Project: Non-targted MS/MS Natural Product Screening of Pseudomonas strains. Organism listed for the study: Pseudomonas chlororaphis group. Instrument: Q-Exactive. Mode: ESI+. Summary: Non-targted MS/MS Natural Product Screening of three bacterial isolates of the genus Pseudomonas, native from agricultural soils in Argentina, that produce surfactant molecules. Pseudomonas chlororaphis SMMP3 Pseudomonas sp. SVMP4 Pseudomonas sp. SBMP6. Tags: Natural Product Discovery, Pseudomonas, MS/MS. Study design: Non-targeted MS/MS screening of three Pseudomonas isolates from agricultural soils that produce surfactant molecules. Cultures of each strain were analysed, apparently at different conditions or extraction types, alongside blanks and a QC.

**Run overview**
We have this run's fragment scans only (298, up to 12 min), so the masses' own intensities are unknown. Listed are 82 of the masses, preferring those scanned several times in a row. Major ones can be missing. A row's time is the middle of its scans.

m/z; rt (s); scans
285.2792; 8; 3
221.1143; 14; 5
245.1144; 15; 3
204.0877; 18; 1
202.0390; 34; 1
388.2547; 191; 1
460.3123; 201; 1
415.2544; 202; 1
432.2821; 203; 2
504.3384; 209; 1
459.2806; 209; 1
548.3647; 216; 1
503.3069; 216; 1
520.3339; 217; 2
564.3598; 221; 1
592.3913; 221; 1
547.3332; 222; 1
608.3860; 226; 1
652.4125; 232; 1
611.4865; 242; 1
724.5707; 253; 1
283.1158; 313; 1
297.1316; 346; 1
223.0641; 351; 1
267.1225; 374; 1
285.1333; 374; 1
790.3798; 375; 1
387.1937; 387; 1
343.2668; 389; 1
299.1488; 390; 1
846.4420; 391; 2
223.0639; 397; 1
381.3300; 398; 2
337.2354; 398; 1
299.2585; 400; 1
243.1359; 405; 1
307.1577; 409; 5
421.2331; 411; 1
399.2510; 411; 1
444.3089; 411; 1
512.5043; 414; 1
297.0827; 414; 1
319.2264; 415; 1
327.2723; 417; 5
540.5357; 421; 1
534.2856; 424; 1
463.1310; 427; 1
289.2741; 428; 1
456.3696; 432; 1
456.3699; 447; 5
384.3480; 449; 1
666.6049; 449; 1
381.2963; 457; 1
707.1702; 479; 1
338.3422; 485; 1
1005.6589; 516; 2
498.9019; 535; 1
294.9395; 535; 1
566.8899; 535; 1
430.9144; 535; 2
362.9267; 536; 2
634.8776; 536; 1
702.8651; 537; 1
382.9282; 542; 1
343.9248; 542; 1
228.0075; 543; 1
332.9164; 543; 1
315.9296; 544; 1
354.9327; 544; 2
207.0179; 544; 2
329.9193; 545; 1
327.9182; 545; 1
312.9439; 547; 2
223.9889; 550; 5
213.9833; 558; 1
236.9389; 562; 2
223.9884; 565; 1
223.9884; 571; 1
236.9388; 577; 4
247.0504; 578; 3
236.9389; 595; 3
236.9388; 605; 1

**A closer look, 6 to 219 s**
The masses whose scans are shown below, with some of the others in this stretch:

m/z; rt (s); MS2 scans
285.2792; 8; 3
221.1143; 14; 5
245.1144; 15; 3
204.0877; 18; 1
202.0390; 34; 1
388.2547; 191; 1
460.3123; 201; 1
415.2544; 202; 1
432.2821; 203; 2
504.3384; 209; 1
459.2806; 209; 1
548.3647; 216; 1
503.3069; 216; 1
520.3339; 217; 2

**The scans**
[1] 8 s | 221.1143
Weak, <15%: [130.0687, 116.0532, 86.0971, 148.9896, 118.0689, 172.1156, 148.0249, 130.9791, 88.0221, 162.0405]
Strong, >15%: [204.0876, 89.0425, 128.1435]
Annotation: Precursor loses NH3 to 204.0876. Tentatively amino N,N-dibutylcarbamodithioate, CCCCN(CCCC)C(=S)SN (C9H20N2S2, [M+H]+).
Chance of each structure for C9H20N2S2 [M+H]+:
- 0.59 amino N,N-dibutylcarbamodithioate, CCCCN(CCCC)C(=S)SN
- 0.41 not listed

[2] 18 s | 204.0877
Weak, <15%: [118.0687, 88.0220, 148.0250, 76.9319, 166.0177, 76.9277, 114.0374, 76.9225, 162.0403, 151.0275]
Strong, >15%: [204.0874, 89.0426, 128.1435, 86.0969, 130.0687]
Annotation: Elutes with scan 1, and together they fit one molecule, C9H20N2S2, as [M+H]+ there and [M+H-NH3]+ here. The ion is then C9H18NS2+.

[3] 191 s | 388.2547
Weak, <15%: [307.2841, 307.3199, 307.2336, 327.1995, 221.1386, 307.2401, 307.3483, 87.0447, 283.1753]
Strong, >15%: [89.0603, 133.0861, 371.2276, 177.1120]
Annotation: C16H34O9, seen as [M+NH4]+; assigned to Octaethylene glycol, OCCOCCOCCOCCOCCOCCOCCOCCO. Class: Organooxygen compounds.
Chance of each structure for C16H34O9 [M+NH4]+:
- 0.91 Octaethylene glycol, OCCOCCOCCOCCOCCOCCOCCOCCO
- 0.09 not listed

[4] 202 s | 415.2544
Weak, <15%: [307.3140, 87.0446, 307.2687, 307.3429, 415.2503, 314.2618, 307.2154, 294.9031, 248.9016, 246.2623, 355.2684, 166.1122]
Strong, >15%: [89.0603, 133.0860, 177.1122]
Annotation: C18H38O10, seen as [M+H]+; assigned to Nonaethylene glycol, OCCOCCOCCOCCOCCOCCOCCOCCOCCO. Class: Organooxygen compounds.
Chance of each structure for C18H38O10 [M+H]+:
- 0.91 Nonaethylene glycol, OCCOCCOCCOCCOCCOCCOCCOCCOCCO
- 0.09 not listed

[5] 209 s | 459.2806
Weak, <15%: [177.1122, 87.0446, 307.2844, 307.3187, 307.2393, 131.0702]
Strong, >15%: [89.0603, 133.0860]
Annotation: C20H42O11, seen as [M+H]+; assigned to decaethylene glycol, OCCOCCOCCOCCOCCOCCOCCOCCOCCOCCO. Class: Organooxygen compounds.
Chance of each structure for C20H42O11 [M+H]+:
- 0.91 decaethylene glycol, OCCOCCOCCOCCOCCOCCOCCOCCOCCOCCO
- 0.09 not listed

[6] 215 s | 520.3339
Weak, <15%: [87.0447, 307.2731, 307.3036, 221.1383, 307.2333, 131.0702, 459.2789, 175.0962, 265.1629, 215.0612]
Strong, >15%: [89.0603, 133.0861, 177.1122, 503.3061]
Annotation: [M+NH4]+ of undecaethylene glycol (C22H46O12); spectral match. O(CCOCCOCCOCCO)CCOCCOCCOCCOCCOCCOCCO. Class: Organic oxygen compounds > Organooxygen compounds.

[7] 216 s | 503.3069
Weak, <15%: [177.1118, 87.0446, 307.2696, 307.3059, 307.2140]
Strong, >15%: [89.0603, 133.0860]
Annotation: Elutes with scan 6, and the two masses fit one molecule, C22H46O12, as [M+NH4]+ there and [M+H]+ here. C22H46O12, seen as [M+H]+; assigned to undecaethylene glycol, OCCOCCOCCOCCOCCOCCOCCOCCOCCOCCOCCO. Class: Organooxygen compounds.
Chance of each structure for C22H46O12 [M+H]+:
- 0.94 undecaethylene glycol, OCCOCCOCCOCCOCCOCCOCCOCCOCCOCCOCCO
- 0.06 not listed

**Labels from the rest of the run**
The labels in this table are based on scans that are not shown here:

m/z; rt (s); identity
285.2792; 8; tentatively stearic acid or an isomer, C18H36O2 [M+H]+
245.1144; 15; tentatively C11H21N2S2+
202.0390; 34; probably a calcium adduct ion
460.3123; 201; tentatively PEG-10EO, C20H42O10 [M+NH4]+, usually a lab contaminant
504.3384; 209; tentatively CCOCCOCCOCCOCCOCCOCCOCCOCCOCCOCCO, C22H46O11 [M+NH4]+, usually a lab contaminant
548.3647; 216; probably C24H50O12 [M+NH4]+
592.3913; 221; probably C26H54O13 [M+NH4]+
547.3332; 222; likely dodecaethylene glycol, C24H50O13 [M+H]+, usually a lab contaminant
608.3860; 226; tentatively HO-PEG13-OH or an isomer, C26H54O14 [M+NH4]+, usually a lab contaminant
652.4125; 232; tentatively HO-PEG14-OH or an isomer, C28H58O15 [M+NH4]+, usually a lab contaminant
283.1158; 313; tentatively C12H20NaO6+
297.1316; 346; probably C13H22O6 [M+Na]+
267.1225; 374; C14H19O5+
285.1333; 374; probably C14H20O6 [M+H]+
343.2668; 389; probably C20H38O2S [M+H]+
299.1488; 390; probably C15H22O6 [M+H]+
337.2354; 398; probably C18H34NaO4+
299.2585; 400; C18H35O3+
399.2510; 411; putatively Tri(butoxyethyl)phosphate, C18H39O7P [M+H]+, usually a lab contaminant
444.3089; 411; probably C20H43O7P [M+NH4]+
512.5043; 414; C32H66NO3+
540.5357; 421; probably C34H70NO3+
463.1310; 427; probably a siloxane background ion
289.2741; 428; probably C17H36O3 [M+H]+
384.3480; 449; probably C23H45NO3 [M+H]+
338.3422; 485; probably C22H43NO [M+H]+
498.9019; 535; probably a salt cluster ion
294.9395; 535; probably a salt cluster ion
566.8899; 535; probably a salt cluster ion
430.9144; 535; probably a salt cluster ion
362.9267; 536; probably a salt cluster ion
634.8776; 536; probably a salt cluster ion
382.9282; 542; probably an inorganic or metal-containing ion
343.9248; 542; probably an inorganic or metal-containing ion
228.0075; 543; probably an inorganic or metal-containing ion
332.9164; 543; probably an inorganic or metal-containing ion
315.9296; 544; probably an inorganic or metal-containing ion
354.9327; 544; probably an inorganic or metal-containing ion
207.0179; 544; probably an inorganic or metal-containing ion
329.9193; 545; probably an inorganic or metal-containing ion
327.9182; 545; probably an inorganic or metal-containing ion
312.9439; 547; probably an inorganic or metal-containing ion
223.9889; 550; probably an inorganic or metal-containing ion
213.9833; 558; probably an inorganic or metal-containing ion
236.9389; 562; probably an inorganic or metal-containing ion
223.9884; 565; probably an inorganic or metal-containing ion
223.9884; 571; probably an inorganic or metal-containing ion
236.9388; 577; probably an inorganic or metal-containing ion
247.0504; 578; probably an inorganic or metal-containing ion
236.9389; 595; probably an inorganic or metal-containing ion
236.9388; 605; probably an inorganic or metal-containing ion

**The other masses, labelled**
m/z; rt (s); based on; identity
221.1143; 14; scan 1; tentatively amino N,N-dibutylcarbamodithioate, C9H20N2S2 [M+H]+
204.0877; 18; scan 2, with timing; probably [M+H-NH3]+ of the molecule that gives 221.1143 (tentatively amino N,N-dibutylcarbamodithioate)
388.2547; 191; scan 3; Octaethylene glycol, C16H34O9 [M+NH4]+, usually a lab contaminant
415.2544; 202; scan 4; Nonaethylene glycol, C18H38O10 [M+H]+, usually a lab contaminant
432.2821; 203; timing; probably [M+NH4]+ of the molecule that gives 415.2544 (Nonaethylene glycol), usually a lab contaminant
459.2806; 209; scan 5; decaethylene glycol, C20H42O11 [M+H]+, usually a lab contaminant
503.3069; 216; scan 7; undecaethylene glycol, C22H46O12 [M+H]+, usually a lab contaminant
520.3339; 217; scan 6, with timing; probably [M+NH4]+ of the molecule that gives 503.3069 (undecaethylene glycol), usually a lab contaminant
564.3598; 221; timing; probably [M+NH4]+ of the molecule that gives 547.3332 (likely dodecaethylene glycol), usually a lab contaminant
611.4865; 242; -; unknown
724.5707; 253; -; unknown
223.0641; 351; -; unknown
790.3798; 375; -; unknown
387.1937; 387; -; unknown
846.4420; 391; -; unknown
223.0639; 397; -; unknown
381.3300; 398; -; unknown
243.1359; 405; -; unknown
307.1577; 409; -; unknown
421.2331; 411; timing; probably [M+Na]+ of the molecule that gives 399.2510 (putatively Tri(butoxyethyl)phosphate), usually a lab contaminant
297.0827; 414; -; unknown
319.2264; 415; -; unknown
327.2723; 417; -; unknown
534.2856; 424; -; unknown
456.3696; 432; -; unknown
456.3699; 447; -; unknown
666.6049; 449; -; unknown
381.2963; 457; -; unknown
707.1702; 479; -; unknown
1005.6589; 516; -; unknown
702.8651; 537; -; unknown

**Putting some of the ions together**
- At 14 s, 2 masses probably come from one molecule, tentatively amino N,N-dibutylcarbamodithioate (C9H20N2S2): 221.1143 [M+H]+ and 204.0877 [M+H-NH3]+.
- At 202 s, 2 masses probably come from one molecule, Nonaethylene glycol (C18H38O10), usually a lab contaminant: 415.2544 [M+H]+ and 432.2821 [M+NH4]+.
- At 216 s, 2 masses probably come from one molecule, undecaethylene glycol (C22H46O12), usually a lab contaminant: 503.3069 [M+H]+ and 520.3339 [M+NH4]+.
- At 222 s, 2 masses probably come from one molecule, likely dodecaethylene glycol (C24H50O13), usually a lab contaminant: 547.3332 [M+H]+ and 564.3598 [M+NH4]+.
- At 411 s, 2 masses probably come from one molecule, putatively Tri(butoxyethyl)phosphate (C18H39O7P), usually a lab contaminant: 399.2510 [M+H]+ and 421.2331 [M+Na]+.